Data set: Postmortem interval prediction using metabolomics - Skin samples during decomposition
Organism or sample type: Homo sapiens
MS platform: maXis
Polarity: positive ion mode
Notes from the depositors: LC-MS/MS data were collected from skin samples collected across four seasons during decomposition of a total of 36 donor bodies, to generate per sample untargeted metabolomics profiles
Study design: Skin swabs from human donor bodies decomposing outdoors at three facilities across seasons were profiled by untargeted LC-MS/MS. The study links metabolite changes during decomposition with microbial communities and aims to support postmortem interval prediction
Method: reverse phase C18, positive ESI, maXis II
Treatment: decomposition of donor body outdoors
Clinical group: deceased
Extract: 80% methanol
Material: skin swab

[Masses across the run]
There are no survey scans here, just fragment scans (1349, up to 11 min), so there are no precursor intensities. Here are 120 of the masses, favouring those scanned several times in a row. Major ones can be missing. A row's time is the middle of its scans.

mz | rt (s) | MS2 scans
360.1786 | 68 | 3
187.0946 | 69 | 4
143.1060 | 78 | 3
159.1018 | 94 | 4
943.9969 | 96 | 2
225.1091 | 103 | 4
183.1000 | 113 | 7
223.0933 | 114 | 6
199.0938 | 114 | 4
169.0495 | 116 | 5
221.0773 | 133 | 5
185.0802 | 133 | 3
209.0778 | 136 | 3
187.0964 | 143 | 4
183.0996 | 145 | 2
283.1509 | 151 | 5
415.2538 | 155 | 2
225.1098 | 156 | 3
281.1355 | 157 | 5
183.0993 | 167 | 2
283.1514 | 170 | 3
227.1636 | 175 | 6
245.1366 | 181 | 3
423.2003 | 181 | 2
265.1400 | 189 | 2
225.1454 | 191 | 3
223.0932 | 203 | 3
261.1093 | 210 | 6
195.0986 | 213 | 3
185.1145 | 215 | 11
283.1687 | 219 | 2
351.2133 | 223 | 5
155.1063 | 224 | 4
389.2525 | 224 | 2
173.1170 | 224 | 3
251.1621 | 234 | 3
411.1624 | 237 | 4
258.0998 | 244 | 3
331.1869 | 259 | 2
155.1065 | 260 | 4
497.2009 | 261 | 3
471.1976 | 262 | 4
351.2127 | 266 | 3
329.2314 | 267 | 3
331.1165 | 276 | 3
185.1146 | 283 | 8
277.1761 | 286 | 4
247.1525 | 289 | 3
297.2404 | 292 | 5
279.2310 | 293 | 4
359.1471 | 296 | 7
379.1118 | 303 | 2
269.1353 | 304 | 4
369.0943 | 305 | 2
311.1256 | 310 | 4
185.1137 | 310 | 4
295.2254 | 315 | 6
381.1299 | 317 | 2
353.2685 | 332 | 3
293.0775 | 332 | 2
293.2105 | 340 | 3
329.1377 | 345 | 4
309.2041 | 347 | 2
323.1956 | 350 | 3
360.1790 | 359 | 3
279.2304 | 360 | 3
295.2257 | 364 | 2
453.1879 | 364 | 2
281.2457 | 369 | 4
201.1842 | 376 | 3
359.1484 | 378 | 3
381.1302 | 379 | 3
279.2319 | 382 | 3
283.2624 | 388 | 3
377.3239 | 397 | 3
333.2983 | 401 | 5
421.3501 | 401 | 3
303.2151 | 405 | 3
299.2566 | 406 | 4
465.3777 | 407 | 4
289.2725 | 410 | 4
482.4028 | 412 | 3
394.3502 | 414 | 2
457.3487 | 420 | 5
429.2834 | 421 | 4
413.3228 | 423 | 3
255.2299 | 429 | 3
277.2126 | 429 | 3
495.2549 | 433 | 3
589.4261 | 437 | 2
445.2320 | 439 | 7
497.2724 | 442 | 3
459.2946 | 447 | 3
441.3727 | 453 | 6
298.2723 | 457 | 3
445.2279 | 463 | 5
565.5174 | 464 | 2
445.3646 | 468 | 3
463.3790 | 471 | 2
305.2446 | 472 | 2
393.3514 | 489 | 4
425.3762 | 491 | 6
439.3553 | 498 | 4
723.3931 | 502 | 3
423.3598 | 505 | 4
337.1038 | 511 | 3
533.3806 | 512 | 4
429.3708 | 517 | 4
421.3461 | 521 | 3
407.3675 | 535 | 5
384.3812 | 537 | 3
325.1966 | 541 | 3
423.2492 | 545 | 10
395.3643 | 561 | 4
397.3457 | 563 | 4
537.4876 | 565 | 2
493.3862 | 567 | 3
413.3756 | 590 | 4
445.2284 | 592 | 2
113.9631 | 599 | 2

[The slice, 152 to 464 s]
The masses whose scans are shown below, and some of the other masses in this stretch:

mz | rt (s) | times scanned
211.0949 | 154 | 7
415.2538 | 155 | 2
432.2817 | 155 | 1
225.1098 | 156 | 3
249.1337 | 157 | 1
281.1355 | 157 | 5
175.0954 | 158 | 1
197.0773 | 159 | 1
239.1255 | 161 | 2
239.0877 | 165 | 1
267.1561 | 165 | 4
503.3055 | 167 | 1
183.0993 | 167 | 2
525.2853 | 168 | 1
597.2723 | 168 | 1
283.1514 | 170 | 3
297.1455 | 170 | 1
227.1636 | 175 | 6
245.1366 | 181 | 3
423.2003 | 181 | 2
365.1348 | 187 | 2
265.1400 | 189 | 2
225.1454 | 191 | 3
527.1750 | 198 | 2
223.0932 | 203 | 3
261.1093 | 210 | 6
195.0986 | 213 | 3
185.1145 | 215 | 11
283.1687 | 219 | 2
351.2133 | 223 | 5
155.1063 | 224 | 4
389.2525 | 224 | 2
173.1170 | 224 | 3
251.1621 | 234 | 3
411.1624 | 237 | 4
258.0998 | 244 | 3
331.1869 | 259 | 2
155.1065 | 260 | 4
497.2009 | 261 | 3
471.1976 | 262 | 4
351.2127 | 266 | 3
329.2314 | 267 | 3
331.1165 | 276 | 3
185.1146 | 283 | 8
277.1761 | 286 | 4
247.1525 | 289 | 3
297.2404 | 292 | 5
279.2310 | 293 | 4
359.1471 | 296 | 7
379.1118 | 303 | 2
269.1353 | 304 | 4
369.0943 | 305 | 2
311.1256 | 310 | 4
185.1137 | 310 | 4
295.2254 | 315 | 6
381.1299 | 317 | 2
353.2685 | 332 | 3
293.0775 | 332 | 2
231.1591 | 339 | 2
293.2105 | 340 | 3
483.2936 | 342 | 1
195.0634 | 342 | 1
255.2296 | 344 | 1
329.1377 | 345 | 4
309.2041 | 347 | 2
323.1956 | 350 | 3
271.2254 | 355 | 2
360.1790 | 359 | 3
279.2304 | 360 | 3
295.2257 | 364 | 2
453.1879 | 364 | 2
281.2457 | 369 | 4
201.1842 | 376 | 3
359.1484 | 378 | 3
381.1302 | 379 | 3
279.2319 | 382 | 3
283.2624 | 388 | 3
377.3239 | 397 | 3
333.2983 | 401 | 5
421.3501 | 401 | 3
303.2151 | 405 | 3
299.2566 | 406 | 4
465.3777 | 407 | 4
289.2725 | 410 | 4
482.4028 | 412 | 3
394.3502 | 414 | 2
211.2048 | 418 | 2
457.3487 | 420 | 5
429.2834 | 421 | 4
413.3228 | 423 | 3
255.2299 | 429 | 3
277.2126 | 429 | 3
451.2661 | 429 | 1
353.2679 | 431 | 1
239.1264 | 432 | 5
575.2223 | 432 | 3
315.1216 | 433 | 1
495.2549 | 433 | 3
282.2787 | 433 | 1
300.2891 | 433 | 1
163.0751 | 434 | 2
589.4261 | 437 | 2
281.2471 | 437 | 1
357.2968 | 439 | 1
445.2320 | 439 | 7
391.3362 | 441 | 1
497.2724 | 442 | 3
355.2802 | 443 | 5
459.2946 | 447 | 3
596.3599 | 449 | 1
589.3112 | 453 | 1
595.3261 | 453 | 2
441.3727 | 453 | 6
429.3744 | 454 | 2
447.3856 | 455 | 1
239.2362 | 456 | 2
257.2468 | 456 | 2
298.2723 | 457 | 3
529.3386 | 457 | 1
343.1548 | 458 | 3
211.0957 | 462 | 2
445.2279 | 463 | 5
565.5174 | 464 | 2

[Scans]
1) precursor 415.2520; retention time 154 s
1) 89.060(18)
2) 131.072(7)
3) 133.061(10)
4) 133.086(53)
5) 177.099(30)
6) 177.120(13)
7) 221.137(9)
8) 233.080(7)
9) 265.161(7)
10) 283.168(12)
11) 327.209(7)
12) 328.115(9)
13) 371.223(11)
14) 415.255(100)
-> Composition C18H39O10+; not identified further. This scan alone may not settle the call.

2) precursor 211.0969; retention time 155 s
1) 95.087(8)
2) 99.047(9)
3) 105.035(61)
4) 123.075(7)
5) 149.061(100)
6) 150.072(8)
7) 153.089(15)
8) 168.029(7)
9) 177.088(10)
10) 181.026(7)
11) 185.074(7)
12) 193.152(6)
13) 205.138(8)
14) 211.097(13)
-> [M+H]+ of C11H14O4, probably 2-(2-Hydroxyethoxy)ethyl benzoate, O=C(OCCOCCO)c1ccccc1. Confidence 0.77. Class: Benzene and substituted derivatives. This scan alone may not settle the call.
Ranked candidates for C11H14O4 [M+H]+:
  2-(2-Hydroxyethoxy)ethyl benzoate, O=C(OCCOCCO)c1ccccc1 0.77
  none of these 0.23
Assigned peaks:
  211.097 = C11H15O4+ precursor
  149.061 = C9H9O2+ (C2H6O2 lost)
  105.035 = C7H5O+ benzoyl
  95.087 = C7H11+ (C4H4O4 lost)

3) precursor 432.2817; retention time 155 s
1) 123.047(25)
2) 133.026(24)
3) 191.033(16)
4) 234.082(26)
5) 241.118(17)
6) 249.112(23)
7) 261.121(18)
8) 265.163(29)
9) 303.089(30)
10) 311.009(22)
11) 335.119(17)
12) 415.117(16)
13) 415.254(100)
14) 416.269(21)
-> Composition C18H42NO10+; not identified further. This scan alone may not settle the call. Much of the strong signal is not assigned to this ion.

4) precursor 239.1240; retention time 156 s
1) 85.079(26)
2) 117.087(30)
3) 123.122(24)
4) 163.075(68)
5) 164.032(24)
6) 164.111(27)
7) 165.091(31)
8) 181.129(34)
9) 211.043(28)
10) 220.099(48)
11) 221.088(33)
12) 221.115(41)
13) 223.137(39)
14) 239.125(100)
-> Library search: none. Formula: undetermined. Losses from the precursor: H2O to 221.115.

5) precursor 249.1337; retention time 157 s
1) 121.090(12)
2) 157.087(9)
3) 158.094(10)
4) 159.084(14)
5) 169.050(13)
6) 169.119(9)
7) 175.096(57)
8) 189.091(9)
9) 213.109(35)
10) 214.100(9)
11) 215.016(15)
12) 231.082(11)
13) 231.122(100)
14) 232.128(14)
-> A weak lead: MG 8:1;O2, C11H20O6, [M+H]+. This scan alone may not settle the call. Confidence 0.50.
Assigned peaks:
  231.122 = C11H19O5+ (H2O lost)
  175.096 = C8H15O4+ (C3H6O2 lost)
  169.050 = C8H9O4+
  157.087 = C8H13O3+ (C3H8O3 lost)

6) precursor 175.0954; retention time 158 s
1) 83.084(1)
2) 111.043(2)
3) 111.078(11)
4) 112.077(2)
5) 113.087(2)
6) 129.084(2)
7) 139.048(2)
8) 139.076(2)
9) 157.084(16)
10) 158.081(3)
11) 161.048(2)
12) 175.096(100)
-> Ion formula probably C8H15O4+.

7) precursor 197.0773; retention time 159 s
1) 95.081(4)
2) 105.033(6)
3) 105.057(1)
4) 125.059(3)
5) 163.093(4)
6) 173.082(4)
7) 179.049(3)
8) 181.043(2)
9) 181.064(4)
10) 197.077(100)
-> Composition C8H14NaO4+; not identified further. Another ion of the same compound would help confirm this.

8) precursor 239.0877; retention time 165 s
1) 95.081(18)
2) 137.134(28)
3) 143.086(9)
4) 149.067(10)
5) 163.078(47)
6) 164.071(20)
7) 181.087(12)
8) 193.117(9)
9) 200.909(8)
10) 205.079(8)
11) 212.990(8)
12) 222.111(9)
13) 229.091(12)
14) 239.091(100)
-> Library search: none. Formula: undetermined. Low-mass fragments fit 143.086 C11H11+.

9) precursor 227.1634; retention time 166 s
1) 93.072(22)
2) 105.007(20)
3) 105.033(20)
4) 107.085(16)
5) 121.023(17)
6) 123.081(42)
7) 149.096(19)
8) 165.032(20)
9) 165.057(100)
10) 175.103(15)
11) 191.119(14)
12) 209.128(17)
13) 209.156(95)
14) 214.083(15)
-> Ion formula probably C13H23O3+. Much of the strong signal is not assigned to this ion.

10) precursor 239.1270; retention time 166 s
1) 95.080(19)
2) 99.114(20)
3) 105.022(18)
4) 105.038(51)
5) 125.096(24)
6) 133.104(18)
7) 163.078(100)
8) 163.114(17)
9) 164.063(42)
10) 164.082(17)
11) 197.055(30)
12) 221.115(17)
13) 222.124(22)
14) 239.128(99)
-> Ion formula probably C13H19O4+.

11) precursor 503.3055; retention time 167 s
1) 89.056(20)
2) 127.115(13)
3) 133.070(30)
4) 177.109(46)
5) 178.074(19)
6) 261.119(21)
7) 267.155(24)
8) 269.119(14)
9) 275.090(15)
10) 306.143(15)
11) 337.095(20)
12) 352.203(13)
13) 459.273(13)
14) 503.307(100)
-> Composition C22H47O12+; not identified further. This scan alone may not settle the call. Much of the strong signal is not assigned to this ion.

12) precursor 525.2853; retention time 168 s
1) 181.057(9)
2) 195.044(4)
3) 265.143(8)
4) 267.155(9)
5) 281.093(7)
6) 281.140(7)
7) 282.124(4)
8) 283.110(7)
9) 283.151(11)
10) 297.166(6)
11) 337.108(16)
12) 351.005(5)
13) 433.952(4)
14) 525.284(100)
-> Composition C22H46NaO12+; not identified further. Another ion of the same compound would help confirm this.

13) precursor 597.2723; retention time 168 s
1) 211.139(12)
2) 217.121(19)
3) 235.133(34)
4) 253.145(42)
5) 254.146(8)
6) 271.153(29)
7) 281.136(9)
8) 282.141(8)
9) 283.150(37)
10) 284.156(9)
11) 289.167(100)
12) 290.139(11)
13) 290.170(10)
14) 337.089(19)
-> Ion C26H45O15+, likely [M+H]+ of C26H44O15; structure open. This scan alone may not settle the call. Confidence 0.88.
Assigned peaks:
  289.167 = C14H25O6+
  283.150 = C22H19+
  281.136 = C15H21O5+
  271.153 = C14H23O5+
  253.145 = C14H21O4+
  235.133 = C14H19O3+
  217.121 = C14H17O2+

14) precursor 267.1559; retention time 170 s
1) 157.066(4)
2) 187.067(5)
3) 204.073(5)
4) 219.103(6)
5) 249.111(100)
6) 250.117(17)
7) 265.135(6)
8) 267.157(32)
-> Ion formula probably C15H23O4+. This scan alone may not settle the call. Much of the strong signal is not assigned to this ion.

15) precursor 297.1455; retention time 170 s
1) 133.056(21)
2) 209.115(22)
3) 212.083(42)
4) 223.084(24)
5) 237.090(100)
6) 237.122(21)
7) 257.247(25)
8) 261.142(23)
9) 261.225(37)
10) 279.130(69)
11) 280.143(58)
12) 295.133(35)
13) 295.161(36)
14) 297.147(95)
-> Ion formula probably C19H21O3+. This scan alone may not settle the call. Much of the strong signal is not assigned to this ion.

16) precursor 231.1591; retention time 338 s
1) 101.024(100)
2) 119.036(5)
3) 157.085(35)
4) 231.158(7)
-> [M+H]+ of C12H22O4, probably Dibutyl succinate, CCCCOC(=O)CCC(=O)OCCCC. Confidence 0.82. Class: Fatty Acyls.
Ranked candidates for C12H22O4 [M+H]+:
  Dibutyl succinate, CCCCOC(=O)CCC(=O)OCCCC 0.82
  none of these 0.18
Assigned peaks:
  231.158 = C12H23O4+ precursor
  157.085 = C8H13O3+ (C4H10O lost)
  101.024 = C4H5O3+ (C8H18O lost)

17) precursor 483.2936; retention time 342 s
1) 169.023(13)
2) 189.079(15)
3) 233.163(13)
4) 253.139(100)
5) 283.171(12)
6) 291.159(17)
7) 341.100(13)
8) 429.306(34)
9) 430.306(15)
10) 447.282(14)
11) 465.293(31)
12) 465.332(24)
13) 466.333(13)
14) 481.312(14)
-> Elutes with scan 16, and the two masses fit one molecule, C12H22O4, as [M+H]+ there and [2M+Na]+ here. So this ion is probably C24H44NaO8+.

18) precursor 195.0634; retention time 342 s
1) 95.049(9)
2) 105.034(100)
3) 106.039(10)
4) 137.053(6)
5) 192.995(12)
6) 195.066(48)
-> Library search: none. Candidate ion formulas, none certain: C10H11O4+, score 0.17.

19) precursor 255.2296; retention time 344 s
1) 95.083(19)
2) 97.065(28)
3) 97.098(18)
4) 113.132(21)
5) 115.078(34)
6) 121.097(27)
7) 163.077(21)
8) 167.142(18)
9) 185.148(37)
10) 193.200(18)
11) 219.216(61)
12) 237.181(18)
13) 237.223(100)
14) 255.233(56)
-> Ion formula probably C16H31O2+. Much of the strong signal is not assigned to this ion.

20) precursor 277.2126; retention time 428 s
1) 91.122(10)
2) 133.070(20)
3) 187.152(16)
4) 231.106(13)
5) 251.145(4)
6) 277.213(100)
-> Ion formula probably C18H29O2+. This scan alone may not settle the call.

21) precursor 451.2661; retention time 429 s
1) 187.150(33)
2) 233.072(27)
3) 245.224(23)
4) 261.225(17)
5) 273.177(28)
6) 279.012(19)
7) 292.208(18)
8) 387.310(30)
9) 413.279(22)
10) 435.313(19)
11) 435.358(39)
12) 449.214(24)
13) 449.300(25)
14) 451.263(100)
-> Composition C23H40NaO7+; not identified further. Another ion of the same compound would help confirm this. Much of the strong signal is not assigned to this ion.

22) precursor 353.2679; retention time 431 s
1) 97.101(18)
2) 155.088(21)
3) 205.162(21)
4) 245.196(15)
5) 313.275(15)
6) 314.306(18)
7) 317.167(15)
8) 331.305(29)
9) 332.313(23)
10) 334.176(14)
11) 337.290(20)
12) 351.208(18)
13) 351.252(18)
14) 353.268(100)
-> Composition C19H38NaO4+; not identified further. Another ion of the same compound would help confirm this. Much of the strong signal is not assigned to this ion.

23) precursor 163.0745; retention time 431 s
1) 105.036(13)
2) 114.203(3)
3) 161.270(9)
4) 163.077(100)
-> Ion formula probably C10H11O2+. This scan alone may not settle the call.

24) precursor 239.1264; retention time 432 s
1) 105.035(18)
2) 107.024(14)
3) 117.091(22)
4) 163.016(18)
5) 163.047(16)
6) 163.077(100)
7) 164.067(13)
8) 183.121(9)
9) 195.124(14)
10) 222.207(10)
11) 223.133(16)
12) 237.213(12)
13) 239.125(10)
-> Ion C13H19O4+, likely [M+H]+ of C13H18O4; structure open. Confidence 0.89. Class: Benzene and substituted derivatives. This scan alone may not settle the call.
Assigned peaks:
  239.125 = C13H19O4+ precursor
  163.077 = C10H11O2+ (C3H8O2 lost)
  117.091 = C6H13O2+ (C7H6O2 lost)
  105.035 = C7H5O+ (C6H14O3 lost)

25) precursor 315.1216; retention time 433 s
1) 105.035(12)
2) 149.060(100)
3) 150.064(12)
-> [M+H]+ of C18H18O5; best candidate, uncertain: Diethylene glycol dibenzoate, O=C(OCCOCCOC(=O)c1ccccc1)c1ccccc1. This scan alone may not settle the call. Confidence 0.59.
Ranked candidates for C18H18O5 [M+H]+:
  Diethylene glycol dibenzoate, O=C(OCCOCCOC(=O)c1ccccc1)c1ccccc1 0.59
  none of these 0.41
Assigned peaks:
  149.060 = C9H9O2+ (C9H10O3 lost)
  105.035 = C7H5O+

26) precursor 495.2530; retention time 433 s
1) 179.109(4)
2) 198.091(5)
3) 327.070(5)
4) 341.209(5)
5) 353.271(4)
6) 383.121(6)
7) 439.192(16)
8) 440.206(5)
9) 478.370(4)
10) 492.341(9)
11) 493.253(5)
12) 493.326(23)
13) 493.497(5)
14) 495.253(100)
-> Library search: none. Formula: undetermined. Losses from the precursor: C4H8 to 439.192.

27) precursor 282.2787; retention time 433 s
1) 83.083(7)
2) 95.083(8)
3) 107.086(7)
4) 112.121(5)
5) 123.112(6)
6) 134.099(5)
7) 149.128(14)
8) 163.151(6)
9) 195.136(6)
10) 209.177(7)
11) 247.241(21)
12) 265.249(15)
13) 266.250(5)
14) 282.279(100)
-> Ion C18H36NO+, likely [M+H]+ of C18H35NO; structure open.

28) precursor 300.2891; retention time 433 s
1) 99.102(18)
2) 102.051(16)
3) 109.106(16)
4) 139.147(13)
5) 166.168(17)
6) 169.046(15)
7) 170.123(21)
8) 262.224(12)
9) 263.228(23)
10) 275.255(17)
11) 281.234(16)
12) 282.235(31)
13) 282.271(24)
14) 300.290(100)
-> Ion formula probably C18H38NO2+. Much of the strong signal is not assigned to this ion.

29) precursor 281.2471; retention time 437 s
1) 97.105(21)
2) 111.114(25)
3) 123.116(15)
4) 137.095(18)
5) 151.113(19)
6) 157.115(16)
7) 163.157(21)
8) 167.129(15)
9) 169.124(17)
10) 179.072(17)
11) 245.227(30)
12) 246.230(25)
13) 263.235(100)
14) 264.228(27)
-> Ion formula probably C18H33O2+. Much of the strong signal is not assigned to this ion.

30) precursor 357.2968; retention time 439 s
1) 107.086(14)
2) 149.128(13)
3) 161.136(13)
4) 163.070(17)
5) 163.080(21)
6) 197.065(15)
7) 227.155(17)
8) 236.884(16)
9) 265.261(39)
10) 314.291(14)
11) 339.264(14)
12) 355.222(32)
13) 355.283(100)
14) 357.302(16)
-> Composition C21H41O4+; not identified further. This scan alone may not settle the call. Much of the strong signal is not assigned to this ion.

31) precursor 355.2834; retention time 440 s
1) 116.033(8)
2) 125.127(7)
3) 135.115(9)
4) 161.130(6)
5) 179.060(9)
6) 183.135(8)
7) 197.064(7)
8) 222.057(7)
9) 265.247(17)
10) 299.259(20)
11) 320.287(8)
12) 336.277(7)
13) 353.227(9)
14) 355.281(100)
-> Ion formula probably C21H39O4+.

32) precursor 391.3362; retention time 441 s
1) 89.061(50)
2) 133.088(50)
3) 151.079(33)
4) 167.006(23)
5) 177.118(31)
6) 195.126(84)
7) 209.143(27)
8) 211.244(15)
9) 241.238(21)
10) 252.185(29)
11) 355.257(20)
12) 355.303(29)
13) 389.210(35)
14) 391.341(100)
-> Ion formula probably C22H47O5+. This scan alone may not settle the call.

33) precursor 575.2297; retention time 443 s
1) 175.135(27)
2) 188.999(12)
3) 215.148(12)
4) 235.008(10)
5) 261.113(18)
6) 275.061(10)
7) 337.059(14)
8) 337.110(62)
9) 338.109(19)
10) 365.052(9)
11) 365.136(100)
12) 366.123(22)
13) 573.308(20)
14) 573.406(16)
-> Ion formula probably C31H36NaO9+. This scan alone may not settle the call. Confidence 0.71.
Assigned peaks:
  337.110 = C20H17O5+
  337.059 = C15H13O9+
  261.113 = C15H17O4+
  188.999 = C4H6NaO7+

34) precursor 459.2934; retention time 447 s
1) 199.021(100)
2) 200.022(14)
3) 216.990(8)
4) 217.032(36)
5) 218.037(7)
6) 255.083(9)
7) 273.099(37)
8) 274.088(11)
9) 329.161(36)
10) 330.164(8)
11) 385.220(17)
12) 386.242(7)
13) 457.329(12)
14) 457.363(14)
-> Ion formula probably C24H43O8+. This scan alone may not settle the call. Much of the strong signal is not assigned to this ion.

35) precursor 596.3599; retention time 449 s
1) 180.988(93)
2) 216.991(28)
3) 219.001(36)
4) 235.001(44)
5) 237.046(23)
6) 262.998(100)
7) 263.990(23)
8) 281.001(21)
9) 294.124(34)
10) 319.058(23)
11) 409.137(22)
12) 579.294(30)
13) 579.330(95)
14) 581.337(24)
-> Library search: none. Formula: undetermined.

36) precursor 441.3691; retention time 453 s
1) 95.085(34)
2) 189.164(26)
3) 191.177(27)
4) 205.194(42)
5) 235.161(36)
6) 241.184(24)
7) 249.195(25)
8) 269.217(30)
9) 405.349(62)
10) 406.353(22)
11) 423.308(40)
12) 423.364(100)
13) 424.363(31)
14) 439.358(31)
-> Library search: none. Formula: undetermined. Losses from the precursor: 2 H2O to 405.349.

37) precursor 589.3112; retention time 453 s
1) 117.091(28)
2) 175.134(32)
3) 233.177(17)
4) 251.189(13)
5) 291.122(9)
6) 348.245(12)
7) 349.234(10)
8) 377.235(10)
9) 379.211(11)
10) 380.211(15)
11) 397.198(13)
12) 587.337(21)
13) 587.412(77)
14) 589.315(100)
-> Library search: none. Formula: undetermined.

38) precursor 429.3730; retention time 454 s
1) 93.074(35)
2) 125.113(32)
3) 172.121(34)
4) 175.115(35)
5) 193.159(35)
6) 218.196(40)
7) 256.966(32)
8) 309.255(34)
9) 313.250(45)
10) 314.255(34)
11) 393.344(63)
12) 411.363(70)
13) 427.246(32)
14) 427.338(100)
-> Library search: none. Formula: undetermined. Losses from the precursor: H2O to 411.363.

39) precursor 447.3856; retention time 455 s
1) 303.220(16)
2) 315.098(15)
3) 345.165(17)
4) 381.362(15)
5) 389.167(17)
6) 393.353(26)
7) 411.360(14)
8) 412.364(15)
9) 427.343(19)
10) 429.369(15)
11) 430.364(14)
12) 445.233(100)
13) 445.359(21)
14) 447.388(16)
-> Ion formula probably C29H51O3+. This scan alone may not settle the call. Much of the strong signal is not assigned to this ion.

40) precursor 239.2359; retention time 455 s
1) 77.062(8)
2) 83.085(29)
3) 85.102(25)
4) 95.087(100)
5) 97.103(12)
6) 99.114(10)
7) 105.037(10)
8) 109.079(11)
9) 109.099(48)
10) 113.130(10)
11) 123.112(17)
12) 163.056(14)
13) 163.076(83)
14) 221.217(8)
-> Composition C16H31O+; not identified further. This scan alone may not settle the call. Much of the strong signal is not assigned to this ion.

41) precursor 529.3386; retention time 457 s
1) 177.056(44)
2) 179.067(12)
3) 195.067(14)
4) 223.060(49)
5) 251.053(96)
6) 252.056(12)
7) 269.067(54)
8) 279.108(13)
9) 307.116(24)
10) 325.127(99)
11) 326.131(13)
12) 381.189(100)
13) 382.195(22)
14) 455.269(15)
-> Ion C28H49O9+, likely [M+H]+ of C28H48O9; structure open.

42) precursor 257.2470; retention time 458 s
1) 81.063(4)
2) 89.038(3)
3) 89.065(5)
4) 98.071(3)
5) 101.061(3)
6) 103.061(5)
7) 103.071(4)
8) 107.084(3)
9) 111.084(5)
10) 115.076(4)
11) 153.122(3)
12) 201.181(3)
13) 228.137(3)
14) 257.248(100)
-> Composition C16H33O2+; not identified further. This scan alone may not settle the call.

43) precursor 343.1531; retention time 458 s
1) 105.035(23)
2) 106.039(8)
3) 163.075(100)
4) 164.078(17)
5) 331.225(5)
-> [M+H]+ of C20H22O5; best candidate, uncertain: Di(propylene glycol) dibenzoate, CC(COCC(C)OC(=O)c1ccccc1)OC(=O)c1ccccc1. This scan alone may not settle the call. Confidence 0.56.
Ranked candidates for C20H22O5 [M+H]+:
  Di(propylene glycol) dibenzoate, CC(COCC(C)OC(=O)c1ccccc1)OC(=O)c1ccccc1 0.56
  2-(2-benzoyloxypropoxy)propyl benzoate, CC(COC(=O)c1ccccc1)OCC(C)OC(=O)c1ccccc1 0.03
  none of these 0.41
Assigned peaks:
  163.075 = C10H11O2+ (C10H12O3 lost)
  105.035 = C7H5O+

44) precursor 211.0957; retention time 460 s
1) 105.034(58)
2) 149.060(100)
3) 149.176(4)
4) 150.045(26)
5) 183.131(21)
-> [M+H]+ of C11H14O4; best candidate, uncertain: 2-(2-Hydroxyethoxy)ethyl benzoate, O=C(OCCOCCO)c1ccccc1. Confidence 0.52. Class: Benzene and substituted derivatives.
Ranked candidates for C11H14O4 [M+H]+:
  2-(2-Hydroxyethoxy)ethyl benzoate, O=C(OCCOCCO)c1ccccc1 0.52
  2-(methoxymethoxy)ethyl benzoate, COCOCCOC(=O)c1ccccc1 0.09
  none of these 0.39
Assigned peaks:
  149.060 = C9H9O2+ (C2H6O2 lost)
  105.034 = C7H5O+ (C4H10O3 lost)

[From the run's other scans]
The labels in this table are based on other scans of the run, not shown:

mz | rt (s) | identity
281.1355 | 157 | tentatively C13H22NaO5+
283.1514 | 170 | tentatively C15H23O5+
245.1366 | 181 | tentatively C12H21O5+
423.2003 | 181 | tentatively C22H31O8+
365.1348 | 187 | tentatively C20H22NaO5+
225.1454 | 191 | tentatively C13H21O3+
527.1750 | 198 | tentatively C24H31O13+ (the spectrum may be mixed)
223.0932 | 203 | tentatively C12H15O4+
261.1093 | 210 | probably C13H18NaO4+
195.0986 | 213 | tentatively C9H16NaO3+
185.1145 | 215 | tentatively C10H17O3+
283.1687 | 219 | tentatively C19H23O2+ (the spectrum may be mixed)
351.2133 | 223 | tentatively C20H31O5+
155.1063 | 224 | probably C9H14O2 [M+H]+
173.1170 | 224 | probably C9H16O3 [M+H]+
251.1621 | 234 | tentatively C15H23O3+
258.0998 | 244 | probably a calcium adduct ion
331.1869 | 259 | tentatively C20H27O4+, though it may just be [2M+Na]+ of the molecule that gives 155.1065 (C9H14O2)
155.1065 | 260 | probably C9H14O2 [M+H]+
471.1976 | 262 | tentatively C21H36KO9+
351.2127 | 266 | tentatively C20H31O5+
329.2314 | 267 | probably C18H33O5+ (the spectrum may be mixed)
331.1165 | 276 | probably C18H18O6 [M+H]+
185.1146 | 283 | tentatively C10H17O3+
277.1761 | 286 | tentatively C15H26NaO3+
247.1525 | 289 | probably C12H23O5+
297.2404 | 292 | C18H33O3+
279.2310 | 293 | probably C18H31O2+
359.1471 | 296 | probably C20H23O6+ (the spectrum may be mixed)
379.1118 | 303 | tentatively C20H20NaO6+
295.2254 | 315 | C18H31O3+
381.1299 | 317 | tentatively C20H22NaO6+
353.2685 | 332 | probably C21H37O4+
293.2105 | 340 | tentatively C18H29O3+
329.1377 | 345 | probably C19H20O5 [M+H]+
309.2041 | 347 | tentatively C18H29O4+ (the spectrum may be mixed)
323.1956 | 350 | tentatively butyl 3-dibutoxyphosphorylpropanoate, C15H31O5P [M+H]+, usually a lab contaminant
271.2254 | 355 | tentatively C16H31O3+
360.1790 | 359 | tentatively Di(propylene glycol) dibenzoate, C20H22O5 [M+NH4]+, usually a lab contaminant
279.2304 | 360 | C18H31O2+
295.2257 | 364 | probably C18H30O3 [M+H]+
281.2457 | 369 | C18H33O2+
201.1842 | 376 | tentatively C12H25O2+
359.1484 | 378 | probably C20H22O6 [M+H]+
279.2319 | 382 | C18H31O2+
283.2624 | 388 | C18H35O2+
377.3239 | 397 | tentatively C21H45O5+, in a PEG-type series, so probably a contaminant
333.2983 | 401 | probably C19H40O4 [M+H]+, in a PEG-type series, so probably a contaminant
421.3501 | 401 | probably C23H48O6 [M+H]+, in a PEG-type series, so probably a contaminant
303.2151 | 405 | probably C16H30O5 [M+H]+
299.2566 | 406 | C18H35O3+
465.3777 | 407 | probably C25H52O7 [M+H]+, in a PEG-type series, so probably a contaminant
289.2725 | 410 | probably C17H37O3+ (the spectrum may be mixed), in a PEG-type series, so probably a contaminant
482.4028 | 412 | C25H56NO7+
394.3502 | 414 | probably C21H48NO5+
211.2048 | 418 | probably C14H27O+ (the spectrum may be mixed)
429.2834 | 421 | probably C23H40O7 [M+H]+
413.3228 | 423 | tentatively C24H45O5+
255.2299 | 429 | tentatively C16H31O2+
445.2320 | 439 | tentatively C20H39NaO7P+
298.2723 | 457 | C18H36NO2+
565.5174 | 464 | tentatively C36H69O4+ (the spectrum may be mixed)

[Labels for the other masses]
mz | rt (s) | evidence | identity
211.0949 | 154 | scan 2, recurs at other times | likely 2-(2-Hydroxyethoxy)ethyl benzoate, C11H14O4 [M+H]+, usually a lab contaminant (perhaps background, or a peak's tail)
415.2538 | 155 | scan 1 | probably C18H39O10+
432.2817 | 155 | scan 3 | probably C18H42NO10+ (the spectrum may be mixed)
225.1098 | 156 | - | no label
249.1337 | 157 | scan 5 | tentatively MG 8:1;O2, C11H20O6 [M+H]+
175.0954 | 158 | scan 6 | tentatively C8H15O4+
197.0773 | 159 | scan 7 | probably C8H14NaO4+
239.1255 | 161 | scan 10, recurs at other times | tentatively C13H19O4+ (perhaps background, or a peak's tail)
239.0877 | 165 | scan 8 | no label
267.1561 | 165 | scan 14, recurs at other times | tentatively C15H23O4+ (the spectrum may be mixed) (perhaps background, or a peak's tail)
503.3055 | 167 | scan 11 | probably C22H47O12+ (the spectrum may be mixed)
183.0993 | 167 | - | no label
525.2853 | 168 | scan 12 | probably C22H46NaO12+
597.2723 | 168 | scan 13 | probably C26H44O15 [M+H]+
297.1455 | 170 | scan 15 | tentatively C19H21O3+ (the spectrum may be mixed)
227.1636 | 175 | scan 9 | tentatively C13H23O3+ (the spectrum may be mixed)
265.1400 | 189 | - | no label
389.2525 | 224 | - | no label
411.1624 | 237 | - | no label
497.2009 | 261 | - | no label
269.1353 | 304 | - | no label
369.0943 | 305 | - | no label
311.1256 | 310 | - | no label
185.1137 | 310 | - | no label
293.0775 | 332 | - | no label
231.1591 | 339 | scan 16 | likely Dibutyl succinate, C12H22O4 [M+H]+, usually a lab contaminant
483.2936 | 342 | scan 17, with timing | probably [2M+Na]+ of the molecule that gives 231.1591 (likely Dibutyl succinate), usually a lab contaminant
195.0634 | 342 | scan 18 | no label
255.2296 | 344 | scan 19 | tentatively C16H31O2+ (the spectrum may be mixed)
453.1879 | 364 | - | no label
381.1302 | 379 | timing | probably [M+Na]+ of the molecule that gives 359.1484 (C20H22O6)
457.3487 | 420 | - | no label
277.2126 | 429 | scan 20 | tentatively C18H29O2+
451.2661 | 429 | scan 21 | probably C23H40NaO7+ (the spectrum may be mixed)
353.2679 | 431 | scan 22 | probably C19H38NaO4+ (the spectrum may be mixed)
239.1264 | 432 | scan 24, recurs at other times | probably C13H18O4 [M+H]+ (perhaps background, or a peak's tail)
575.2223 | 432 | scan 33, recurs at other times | tentatively C31H36NaO9+ (perhaps background, or a peak's tail)
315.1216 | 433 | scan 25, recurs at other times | tentatively Diethylene glycol dibenzoate, C18H18O5 [M+H]+, usually a lab contaminant (perhaps background, or a peak's tail)
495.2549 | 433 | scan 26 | no label
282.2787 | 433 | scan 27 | probably C18H35NO [M+H]+
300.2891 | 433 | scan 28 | tentatively C18H38NO2+ (the spectrum may be mixed)
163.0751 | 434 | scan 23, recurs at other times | tentatively C10H11O2+ (perhaps background, or a peak's tail)
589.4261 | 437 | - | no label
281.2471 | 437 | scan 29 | tentatively C18H33O2+ (the spectrum may be mixed)
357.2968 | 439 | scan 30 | probably C21H41O4+ (the spectrum may be mixed)
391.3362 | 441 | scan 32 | tentatively C22H47O5+
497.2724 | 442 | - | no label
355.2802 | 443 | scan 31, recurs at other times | tentatively C21H39O4+ (perhaps background, or a peak's tail)
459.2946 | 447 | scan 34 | tentatively C24H43O8+ (the spectrum may be mixed)
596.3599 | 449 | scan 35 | no label
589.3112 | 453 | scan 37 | no label
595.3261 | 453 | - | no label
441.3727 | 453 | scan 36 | no label
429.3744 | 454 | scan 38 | no label
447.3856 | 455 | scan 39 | tentatively C29H51O3+ (the spectrum may be mixed)
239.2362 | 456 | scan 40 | probably C16H31O+ (the spectrum may be mixed)
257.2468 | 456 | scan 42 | probably C16H33O2+
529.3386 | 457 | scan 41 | probably C28H48O9 [M+H]+
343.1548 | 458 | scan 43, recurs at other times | tentatively Di(propylene glycol) dibenzoate, C20H22O5 [M+H]+, usually a lab contaminant (perhaps background, or a peak's tail)
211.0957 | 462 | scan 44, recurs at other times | tentatively 2-(2-Hydroxyethoxy)ethyl benzoate, C11H14O4 [M+H]+, usually a lab contaminant (perhaps background, or a peak's tail)
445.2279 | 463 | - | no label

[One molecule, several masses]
- At 339 s, 2 masses probably come from one molecule, likely Dibutyl succinate (C12H22O4), usually a lab contaminant: 231.1591 [M+H]+ and 483.2936 [2M+Na]+.
- At 378 s, 2 masses probably come from one molecule, C20H22O6: 359.1484 [M+H]+ and 381.1302 [M+Na]+.